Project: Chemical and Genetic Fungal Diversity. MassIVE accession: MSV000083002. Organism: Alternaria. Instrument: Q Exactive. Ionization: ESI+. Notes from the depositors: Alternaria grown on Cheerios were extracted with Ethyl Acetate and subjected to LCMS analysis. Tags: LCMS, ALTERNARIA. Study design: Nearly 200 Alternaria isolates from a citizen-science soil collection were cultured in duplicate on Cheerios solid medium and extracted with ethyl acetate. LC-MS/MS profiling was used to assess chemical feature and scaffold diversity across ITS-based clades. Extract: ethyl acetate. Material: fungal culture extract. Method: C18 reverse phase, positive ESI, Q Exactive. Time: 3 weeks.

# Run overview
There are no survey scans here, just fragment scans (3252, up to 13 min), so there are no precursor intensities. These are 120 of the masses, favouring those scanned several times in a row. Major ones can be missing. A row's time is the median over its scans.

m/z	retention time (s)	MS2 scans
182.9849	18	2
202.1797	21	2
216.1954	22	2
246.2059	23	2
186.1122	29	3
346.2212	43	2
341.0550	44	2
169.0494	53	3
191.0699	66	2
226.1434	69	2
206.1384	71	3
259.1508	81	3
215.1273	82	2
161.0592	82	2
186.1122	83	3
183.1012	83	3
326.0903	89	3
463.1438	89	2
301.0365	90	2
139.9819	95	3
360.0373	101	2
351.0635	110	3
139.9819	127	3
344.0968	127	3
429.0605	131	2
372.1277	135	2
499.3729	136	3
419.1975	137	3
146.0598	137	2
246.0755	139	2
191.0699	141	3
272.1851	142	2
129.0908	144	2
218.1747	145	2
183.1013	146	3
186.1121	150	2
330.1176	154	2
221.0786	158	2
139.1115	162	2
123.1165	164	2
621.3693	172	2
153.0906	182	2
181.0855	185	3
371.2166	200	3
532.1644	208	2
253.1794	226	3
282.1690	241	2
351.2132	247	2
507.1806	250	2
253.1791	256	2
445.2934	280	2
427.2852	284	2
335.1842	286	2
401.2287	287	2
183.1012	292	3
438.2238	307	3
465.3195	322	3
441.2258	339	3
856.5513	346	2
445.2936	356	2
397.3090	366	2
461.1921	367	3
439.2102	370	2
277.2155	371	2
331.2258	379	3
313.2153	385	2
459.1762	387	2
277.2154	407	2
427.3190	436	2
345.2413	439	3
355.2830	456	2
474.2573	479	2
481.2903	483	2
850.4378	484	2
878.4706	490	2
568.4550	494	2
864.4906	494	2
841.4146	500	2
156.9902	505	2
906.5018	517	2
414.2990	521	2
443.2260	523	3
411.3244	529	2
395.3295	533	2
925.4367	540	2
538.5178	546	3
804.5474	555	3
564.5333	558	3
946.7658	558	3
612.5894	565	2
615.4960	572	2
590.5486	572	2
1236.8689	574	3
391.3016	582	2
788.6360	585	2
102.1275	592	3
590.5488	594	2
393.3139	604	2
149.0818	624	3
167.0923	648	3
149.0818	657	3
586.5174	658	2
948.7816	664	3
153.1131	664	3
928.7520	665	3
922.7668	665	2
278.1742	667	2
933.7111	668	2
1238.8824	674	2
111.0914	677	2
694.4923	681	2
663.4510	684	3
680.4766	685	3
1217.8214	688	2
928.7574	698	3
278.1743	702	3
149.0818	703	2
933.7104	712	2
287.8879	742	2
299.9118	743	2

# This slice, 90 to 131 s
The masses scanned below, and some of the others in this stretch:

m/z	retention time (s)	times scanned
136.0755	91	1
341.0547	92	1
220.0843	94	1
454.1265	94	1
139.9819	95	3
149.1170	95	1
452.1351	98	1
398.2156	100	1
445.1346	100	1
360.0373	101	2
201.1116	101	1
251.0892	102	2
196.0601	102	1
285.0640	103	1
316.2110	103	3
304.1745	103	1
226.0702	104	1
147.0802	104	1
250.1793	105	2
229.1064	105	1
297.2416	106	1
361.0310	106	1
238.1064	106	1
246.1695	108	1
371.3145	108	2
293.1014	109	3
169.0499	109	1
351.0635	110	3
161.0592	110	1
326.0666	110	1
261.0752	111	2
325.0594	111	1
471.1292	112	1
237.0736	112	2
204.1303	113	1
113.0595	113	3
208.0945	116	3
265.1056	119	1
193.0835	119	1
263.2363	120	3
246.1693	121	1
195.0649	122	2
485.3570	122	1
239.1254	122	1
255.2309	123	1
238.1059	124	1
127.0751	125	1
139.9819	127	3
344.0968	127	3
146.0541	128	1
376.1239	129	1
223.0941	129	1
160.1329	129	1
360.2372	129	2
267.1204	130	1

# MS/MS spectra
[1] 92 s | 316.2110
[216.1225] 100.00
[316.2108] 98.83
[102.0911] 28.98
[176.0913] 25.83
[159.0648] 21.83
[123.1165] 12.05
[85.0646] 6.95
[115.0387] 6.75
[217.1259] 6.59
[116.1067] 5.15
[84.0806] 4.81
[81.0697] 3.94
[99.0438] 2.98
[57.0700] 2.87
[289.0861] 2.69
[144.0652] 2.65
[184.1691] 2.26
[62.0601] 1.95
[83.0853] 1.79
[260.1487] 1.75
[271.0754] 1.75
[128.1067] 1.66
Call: Tentatively COC(=O)CCC(=O)OCCN1C(C)(C)CC(O)CC1(C)C (C16H29NO5, [M+H]+).
Ranked candidates for C16H29NO5 [M+H]+: COC(=O)CCC(=O)OCCN1C(C)(C)CC(O)CC1(C)C 65%; C=C(CC(=O)OC)OOCCN1C(C)(C)CC(O)CC1(C)C 6%; COC(=O)CCC(=O)OCCN1C(C)(C)CCC(O)C1(C)C 3%; none of these 26%
Fragment ions: 84.0806 = C5H10N+; 85.0646 = C5H9O+; 102.0911 = C5H12NO+; 115.0387 = C5H7O3+; 116.1067 = C6H14NO+; 123.1165 = C9H15+; 159.0648 = C7H11O4+; 176.0913 = C7H14NO4+; 216.1225 = C10H18NO4+; 316.2108 = C16H30NO5+ precursor

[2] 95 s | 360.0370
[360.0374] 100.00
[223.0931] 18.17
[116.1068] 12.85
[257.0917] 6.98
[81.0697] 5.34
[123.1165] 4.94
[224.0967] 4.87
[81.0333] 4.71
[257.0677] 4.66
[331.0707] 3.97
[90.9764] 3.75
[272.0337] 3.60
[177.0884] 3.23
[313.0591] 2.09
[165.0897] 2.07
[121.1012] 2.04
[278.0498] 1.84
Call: Low-mass fragments fit 123.1165 C9H15+, 116.1068 C6H14NO+, 81.0697 C6H9+, 81.0333 C5H5O+.

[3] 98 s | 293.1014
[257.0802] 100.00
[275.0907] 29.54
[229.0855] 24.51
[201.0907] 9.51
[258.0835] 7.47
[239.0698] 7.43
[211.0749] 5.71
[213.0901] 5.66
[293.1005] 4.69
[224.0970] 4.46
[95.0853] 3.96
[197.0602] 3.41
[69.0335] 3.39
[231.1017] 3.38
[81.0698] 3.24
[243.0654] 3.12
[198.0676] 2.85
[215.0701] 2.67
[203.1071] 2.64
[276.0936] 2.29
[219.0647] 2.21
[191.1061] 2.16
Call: Level 2: Altenuene | C15H16O6 | [M+H]+ | COc1cc(O)c2c(c1)C1=CC(O)C(O)CC1(C)OC2=O.
Fragment ions: 69.0335 = C4H5O+; 191.1061 = C12H15O2+; 197.0602 = C13H9O2+; 201.0907 = C13H13O2+ (C2H4O4 lost); 203.1071 = C13H15O2+ (C2H2O4 lost); 211.0749 = C14H11O2+; 213.0901 = C14H13O2+ (CH4O4 lost); 215.0701 = C13H11O3+ (C2H6O3 lost); 229.0855 = C14H13O3+ (CH2O2 + H2O lost); 231.1017 = C14H15O3+ (CH2O3 lost); 239.0698 = C15H11O3+ (3 H2O lost); 257.0802 = C15H13O4+ (2 H2O lost); 275.0907 = C15H15O5+ (H2O lost); 293.1005 = C15H17O6+ precursor

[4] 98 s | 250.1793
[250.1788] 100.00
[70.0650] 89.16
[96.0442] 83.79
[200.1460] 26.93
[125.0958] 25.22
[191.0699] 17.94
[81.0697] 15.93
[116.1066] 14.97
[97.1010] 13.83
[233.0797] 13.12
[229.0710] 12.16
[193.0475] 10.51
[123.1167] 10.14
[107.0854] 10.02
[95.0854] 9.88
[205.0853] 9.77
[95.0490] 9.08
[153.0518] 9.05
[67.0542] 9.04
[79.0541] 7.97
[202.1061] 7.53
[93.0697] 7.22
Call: C15H24NO2+; most likely C15H23NO2 as [M+H]+. No structure assigned. Class: Organooxygen compounds.
Ranked candidates for C15H23NO2 [M+H]+: 1-(2,3-dihydro-1H-pyrrol-1-yl)-2-methyldec-8-ene-1,3-dione, CC=CCCCCC(=O)C(C)C(=O)N1C=CCC1 51%; none of these 49%
Fragment ions: 67.0542 = C5H7+; 70.0650 = C4H8N+; 79.0541 = C6H7+; 81.0697 = C6H9+; 93.0697 = C7H9+; 95.0490 = C6H7O+; 95.0854 = C7H11+; 96.0442 = C5H6NO+; 97.1010 = C7H13+; 107.0854 = C8H11+; 116.1066 = C6H14NO+; 123.1167 = C9H15+; 125.0958 = C8H13O+; 250.1788 = C15H24NO2+ precursor

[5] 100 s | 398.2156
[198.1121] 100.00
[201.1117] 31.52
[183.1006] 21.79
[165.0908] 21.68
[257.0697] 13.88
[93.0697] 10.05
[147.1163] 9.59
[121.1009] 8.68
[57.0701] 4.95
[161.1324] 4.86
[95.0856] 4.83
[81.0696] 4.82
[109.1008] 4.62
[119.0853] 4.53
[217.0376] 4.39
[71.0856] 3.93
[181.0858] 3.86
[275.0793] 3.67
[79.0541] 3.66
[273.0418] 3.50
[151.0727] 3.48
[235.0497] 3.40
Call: Formula candidates: C20H32NO7+ 0.66. If right, neutral C20H28O7, [M+NH4]+. Assuming C20H32NO7+: fragments: 201.1117 C10H17O4+, 198.1121 C10H16NO3+, 183.1006 C10H15O3+, 165.0908 C10H13O2+, 161.1324 C12H17+, 147.1163 C11H15+, 119.0853 C9H11+, 109.1008 C8H13+, 95.0856 C7H11+, 93.0697 C7H9+, 81.0696 C6H9+, 57.0701 C4H9+.

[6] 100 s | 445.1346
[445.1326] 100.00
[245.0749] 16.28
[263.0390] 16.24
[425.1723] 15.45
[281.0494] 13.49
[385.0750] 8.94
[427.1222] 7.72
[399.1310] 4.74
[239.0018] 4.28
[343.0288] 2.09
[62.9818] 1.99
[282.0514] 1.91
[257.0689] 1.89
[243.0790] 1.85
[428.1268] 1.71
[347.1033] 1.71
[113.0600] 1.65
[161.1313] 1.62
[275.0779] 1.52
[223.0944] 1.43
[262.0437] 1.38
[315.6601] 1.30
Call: Low-mass fragments fit 113.0600 C6H9O2+.

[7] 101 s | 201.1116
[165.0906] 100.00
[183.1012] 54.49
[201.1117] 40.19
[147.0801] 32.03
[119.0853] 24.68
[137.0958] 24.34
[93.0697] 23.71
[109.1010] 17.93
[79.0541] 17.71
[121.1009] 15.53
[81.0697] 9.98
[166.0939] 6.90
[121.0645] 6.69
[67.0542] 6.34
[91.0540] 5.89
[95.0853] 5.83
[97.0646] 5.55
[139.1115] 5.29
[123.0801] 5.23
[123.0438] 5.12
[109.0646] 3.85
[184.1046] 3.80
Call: Composition C10H17O4+; not identified further.
Fragment ions: 67.0542 = C5H7+; 79.0541 = C6H7+; 81.0697 = C6H9+; 91.0540 = C7H7+; 93.0697 = C7H9+; 95.0853 = C7H11+; 97.0646 = C6H9O+; 109.1010 = C8H13+ (C2H4O4 lost); 119.0853 = C9H11+; 121.0645 = C8H9O+; 123.0438 = C7H7O2+; 123.0801 = C8H11O+ (C2H6O3 lost); 137.0958 = C9H13O+ (CH2O2 + H2O lost); 139.1115 = C9H15O+ (CH2O3 lost); 147.0801 = C10H11O+ (3 H2O lost); 165.0906 = C10H13O2+ (2 H2O lost); 183.1012 = C10H15O3+ (H2O lost); 201.1117 = C10H17O4+ precursor

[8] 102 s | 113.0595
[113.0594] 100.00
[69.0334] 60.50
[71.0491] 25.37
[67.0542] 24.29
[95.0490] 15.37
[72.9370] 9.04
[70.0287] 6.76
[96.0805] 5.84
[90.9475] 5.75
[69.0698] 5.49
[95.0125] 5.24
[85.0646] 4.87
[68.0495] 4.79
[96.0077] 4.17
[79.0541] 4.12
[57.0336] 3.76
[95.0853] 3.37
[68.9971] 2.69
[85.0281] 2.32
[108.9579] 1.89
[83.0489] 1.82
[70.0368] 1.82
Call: Composition C6H9O2+; not identified further.
Ranked candidates for C6H10O3 [M+H-H2O]+: (Hydroxyethyl)methacrylate, C=C(C)C(=O)OCCO 14%; none of these 86%
Fragment ions: 57.0336 = C3H5O+ (C3H4O lost); 67.0542 = C5H7+ (CH2O2 lost); 68.9971 = C3HO2+ (C3H8 lost); 69.0334 = C4H5O+ (C2H4O lost); 69.0698 = C5H9+ (CO2 lost); 71.0491 = C4H7O+ (C2H2O lost); 85.0646 = C5H9O+ (CO lost); 95.0490 = C6H7O+ (H2O lost); 113.0594 = C6H9O2+ precursor

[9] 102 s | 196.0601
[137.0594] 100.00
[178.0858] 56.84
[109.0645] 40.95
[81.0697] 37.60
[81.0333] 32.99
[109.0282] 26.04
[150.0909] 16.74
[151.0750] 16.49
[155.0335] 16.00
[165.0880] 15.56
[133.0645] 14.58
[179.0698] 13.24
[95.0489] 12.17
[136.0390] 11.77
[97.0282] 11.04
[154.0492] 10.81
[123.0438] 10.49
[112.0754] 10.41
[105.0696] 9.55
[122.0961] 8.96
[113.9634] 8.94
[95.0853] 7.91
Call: C9H10NO4+; most likely C9H9NO4 as [M+H]+. No structure assigned. A better scan would help confirm this.
Fragment ions: 81.0333 = C5H5O+; 81.0697 = C6H9+; 95.0489 = C6H7O+; 97.0282 = C5H5O2+ (C4H5NO2 lost); 105.0696 = C8H9+ (CHNO4 lost); 109.0282 = C6H5O2+ (C3H5NO2 lost); 109.0645 = C7H9O+ (C2HNO3 lost); 112.0754 = C6H10NO+ (C3O3 lost); 123.0438 = C7H7O2+ (C2H3NO2 lost); 136.0390 = C7H6NO2+ (C2H4O2 lost); 137.0594 = C8H9O2+ (CHNO2 lost); 154.0492 = C7H8NO3+ (C2H2O lost); 155.0335 = C7H7O4+ (C2H3N lost)

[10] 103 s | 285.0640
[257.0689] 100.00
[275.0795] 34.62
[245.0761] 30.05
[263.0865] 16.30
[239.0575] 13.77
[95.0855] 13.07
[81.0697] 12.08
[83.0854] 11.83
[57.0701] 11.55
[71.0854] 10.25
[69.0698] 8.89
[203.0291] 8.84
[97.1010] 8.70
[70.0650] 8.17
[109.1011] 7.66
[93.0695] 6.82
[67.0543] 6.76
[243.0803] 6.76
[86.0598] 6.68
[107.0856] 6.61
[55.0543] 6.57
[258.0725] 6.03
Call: Losses from the precursor: CO to 257.0689. Low-mass fragments fit 109.1011 C8H13+, 107.0856 C8H11+, 97.1010 C7H13+, 95.0855 C7H11+, 93.0695 C7H9+, 86.0598 C4H8NO+, 83.0854 C6H11+, 81.0697 C6H9+, 71.0854 C5H11+, 70.0650 C4H8N+, 69.0698 C5H9+, 67.0543 C5H7+, 57.0701 C4H9+, 55.0543 C4H7+.

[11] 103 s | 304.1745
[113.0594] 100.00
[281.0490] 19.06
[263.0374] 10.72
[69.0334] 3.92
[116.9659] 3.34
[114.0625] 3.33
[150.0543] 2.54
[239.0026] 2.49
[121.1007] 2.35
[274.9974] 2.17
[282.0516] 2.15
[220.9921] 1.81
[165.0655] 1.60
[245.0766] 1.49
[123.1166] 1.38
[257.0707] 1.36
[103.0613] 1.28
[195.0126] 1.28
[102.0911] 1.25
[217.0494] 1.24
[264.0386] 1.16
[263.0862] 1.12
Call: Tentatively C=C(C)C(=O)OCCOCCOCCOC(=O)C(=C)C (C14H22O6, [M+NH4]+). A better scan would help confirm this.
Ranked candidates for C14H22O6 [M+NH4]+: C=C(C)C(=O)OCCOCCOCCOC(=O)C(=C)C 59%; none of these 41%
Fragment ions: 113.0594 = C6H9O2+

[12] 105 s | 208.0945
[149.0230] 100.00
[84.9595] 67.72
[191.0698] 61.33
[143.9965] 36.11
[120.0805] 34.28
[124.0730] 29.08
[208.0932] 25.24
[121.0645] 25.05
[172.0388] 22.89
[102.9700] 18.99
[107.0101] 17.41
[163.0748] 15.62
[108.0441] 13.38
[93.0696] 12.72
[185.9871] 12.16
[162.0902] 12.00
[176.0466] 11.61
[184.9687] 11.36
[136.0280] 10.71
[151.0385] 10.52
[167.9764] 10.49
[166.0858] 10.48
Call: Ion formula probably C9H15NNaO3+. Another ion of the same compound would help confirm this. Much of the strong signal is not assigned to this ion.

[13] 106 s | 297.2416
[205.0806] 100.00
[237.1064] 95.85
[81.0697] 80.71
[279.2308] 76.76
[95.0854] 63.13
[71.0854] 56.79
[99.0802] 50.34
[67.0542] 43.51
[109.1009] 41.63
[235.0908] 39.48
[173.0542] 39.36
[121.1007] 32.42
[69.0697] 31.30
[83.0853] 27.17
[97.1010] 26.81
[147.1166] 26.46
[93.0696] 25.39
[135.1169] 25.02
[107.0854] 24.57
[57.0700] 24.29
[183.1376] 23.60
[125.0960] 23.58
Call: Composition C18H33O3+; not identified further.
Fragment ions: 57.0700 = C4H9+; 67.0542 = C5H7+; 69.0697 = C5H9+; 71.0854 = C5H11+; 81.0697 = C6H9+; 83.0853 = C6H11+; 93.0696 = C7H9+; 95.0854 = C7H11+; 97.1010 = C7H13+; 99.0802 = C6H11O+; 107.0854 = C8H11+; 109.1009 = C8H13+; 125.0960 = C8H13O+; 135.1169 = C10H15+; 147.1166 = C11H15+; 183.1376 = C11H19O2+; 279.2308 = C18H31O2+ (H2O lost)

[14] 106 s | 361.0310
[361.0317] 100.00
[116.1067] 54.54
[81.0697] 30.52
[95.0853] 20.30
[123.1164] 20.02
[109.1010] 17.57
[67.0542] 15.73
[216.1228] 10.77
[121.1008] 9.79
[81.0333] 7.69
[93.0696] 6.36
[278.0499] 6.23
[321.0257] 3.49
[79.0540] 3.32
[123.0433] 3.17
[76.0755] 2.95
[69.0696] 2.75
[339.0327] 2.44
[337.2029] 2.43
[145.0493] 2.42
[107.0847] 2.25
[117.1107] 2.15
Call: Ion formula probably C15H14KO8+. Another ion of the same compound would help confirm this.

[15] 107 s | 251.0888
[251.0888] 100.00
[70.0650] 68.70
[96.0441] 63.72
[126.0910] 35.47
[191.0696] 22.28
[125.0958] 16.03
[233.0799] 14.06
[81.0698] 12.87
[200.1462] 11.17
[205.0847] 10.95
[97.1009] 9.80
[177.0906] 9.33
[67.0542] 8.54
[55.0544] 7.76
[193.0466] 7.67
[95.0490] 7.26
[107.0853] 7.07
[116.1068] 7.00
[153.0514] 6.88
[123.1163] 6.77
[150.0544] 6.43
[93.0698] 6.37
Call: Losses from the precursor: CH2O2 to 205.0847. Low-mass fragments fit 125.0958 C8H13O+, 123.1163 C9H15+, 116.1068 C6H14NO+, 107.0853 C8H11+, 97.1009 C7H13+, 96.0441 C5H6NO+, 95.0490 C6H7O+, 93.0698 C7H9+, 81.0698 C6H9+, 70.0650 C4H8N+, 67.0542 C5H7+, 55.0544 C4H7+. Commonly read as 70.0650 (proline immonium), though other structures fit.

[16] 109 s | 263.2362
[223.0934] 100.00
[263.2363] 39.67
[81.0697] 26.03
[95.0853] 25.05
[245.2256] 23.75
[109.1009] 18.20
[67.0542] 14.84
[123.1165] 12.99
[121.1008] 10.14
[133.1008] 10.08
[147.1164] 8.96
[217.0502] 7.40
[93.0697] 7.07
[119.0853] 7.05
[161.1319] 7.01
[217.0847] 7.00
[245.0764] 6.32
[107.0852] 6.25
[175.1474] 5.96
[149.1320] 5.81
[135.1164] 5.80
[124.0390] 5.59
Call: Composition C18H31O+; not identified further.
Fragment ions: 67.0542 = C5H7+; 81.0697 = C6H9+; 93.0697 = C7H9+; 95.0853 = C7H11+; 107.0852 = C8H11+; 109.1009 = C8H13+; 119.0853 = C9H11+; 123.1165 = C9H15+; 133.1008 = C10H13+; 135.1164 = C10H15+; 147.1164 = C11H15+; 149.1320 = C11H17+; 161.1319 = C12H17+; 175.1474 = C13H19+ (C5H12O lost); 245.2256 = C18H29+ (H2O lost); 263.2363 = C18H31O+ precursor

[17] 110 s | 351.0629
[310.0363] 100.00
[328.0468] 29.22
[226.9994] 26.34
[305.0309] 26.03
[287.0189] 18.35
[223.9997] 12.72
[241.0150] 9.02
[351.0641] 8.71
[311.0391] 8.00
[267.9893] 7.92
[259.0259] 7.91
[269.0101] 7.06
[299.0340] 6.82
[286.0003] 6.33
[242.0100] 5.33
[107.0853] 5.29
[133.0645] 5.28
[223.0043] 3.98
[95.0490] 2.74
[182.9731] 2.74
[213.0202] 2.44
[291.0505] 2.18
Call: Likely iron adduct ion: FeC14H19N2O5+.

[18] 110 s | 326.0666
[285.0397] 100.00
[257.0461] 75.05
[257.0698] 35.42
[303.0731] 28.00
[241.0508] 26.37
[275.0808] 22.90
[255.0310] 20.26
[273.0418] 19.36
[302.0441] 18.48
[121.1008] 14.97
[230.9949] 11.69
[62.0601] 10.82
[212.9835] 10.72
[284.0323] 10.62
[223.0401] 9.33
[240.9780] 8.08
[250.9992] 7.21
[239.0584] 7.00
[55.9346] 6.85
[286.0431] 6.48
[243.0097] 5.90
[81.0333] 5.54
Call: Likely iron adduct ion: FeC13H20NO5+.

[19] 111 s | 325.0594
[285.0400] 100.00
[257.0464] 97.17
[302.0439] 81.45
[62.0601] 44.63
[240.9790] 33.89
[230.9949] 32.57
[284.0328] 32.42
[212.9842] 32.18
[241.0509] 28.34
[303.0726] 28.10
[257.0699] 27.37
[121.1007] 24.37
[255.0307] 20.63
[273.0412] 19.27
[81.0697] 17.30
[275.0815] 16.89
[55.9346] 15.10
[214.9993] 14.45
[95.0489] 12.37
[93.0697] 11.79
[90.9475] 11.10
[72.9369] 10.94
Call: Likely iron adduct ion: FeC13H19NO5+.

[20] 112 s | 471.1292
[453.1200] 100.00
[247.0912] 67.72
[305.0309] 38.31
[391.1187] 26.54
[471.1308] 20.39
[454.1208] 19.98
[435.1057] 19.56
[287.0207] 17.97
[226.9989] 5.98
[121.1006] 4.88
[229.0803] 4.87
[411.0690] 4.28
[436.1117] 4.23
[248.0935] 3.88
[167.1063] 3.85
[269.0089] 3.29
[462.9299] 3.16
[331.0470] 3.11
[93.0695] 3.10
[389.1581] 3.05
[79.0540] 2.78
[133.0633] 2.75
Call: Losses from the precursor: H2O to 453.1200. Formula candidates: C20H22F3N4O4S+ 0.22.

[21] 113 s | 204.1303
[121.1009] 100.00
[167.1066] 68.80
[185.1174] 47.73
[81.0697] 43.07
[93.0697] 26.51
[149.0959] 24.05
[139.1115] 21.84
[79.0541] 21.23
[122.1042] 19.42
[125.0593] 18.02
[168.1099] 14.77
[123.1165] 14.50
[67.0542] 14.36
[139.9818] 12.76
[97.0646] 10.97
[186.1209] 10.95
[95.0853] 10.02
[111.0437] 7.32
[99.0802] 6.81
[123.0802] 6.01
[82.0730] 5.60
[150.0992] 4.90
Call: C10H19O4+; most likely C10H18O4 as [M+H]+. No structure assigned. The selected precursor is its M+1 isotope peak.

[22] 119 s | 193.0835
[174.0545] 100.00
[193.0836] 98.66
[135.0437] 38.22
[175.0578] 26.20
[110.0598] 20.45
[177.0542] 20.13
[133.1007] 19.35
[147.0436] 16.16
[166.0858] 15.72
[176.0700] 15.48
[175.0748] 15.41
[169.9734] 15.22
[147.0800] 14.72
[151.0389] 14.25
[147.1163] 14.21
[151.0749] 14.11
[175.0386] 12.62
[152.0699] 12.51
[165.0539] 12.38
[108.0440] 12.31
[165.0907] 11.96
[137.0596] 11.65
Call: Ion formula probably C9H14NaO3+. Another ion of the same compound would help confirm this.

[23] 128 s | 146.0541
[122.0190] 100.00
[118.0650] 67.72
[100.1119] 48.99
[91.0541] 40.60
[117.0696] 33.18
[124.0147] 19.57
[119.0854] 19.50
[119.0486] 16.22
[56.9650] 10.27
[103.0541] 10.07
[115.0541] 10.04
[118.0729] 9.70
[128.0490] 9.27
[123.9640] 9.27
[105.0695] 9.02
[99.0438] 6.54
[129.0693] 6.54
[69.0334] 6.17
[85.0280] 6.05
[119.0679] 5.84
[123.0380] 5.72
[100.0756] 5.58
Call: Unassigned.

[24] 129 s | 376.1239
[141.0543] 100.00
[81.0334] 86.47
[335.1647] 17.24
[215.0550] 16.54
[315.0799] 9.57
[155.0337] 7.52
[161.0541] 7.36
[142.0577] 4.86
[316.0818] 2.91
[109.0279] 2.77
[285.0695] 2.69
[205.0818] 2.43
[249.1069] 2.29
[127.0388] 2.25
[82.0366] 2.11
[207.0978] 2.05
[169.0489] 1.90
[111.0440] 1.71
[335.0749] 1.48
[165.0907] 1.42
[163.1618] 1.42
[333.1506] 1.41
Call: C15H22NO10+; most likely C15H18O10 as [M+NH4]+. No structure assigned.
Fragment ions: 81.0334 = C5H5O+; 141.0543 = C7H9O3+; 155.0337 = C7H7O4+; 215.0550 = C9H11O6+

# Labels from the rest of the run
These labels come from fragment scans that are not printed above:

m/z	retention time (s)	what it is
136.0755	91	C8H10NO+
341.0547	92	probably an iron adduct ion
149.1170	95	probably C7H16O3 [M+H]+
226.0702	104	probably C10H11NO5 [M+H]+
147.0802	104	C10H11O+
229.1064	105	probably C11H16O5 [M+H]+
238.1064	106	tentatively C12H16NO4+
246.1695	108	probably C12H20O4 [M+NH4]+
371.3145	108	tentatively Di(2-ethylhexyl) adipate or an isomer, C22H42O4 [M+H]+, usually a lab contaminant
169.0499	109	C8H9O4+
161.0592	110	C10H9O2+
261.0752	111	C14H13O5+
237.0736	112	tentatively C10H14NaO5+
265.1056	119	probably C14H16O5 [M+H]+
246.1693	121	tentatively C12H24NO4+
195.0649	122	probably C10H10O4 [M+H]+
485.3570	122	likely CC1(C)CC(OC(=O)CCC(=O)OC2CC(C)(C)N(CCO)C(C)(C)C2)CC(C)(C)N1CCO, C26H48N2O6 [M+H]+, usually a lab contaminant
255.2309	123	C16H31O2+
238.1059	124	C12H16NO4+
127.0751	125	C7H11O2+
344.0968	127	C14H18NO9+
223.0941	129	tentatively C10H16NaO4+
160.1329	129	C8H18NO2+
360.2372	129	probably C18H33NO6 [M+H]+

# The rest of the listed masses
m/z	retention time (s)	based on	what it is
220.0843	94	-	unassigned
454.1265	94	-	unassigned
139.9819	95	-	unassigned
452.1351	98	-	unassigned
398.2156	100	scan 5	unassigned
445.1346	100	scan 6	unassigned
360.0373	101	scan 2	unassigned
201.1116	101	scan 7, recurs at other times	C10H17O4+ (perhaps background, or a peak's tail)
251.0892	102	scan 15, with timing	probably [M+Na]+ of the molecule that gives 229.1064 (C11H16O5)
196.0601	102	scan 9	probably C9H9NO4 [M+H]+
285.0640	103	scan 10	unassigned
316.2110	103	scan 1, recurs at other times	tentatively COC(=O)CCC(=O)OCCN1C(C)(C)CC(O)CC1(C)C, C16H29NO5 [M+H]+, usually a lab contaminant (perhaps background, or a peak's tail)
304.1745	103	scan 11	tentatively C=C(C)C(=O)OCCOCCOCCOC(=O)C(=C)C, C14H22O6 [M+NH4]+, usually a lab contaminant
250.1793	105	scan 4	probably C15H23NO2 [M+H]+
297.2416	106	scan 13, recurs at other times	C18H33O3+ (perhaps background, or a peak's tail)
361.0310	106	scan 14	tentatively C15H14KO8+
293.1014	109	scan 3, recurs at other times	putatively Altenuene, C15H16O6 [M+H]+ (perhaps background, or a peak's tail)
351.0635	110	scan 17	probably an iron adduct ion
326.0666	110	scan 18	probably an iron adduct ion
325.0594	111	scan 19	probably an iron adduct ion
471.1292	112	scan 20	unassigned
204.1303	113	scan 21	perhaps an isotope peak of C10H19O4+
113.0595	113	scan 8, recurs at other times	C6H9O2+ (perhaps background, or a peak's tail)
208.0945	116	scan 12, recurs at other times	tentatively C9H15NNaO3+ (the spectrum may be mixed) (perhaps background, or a peak's tail)
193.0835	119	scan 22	tentatively C9H14NaO3+
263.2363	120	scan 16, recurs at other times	C18H31O+ (perhaps background, or a peak's tail)
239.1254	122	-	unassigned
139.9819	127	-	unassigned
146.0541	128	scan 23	unassigned
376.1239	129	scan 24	probably C15H18O10 [M+NH4]+
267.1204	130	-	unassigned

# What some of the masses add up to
- At 105 s, 2 masses probably come from one molecule, C11H16O5: 229.1064 [M+H]+ and 251.0892 [M+Na]+.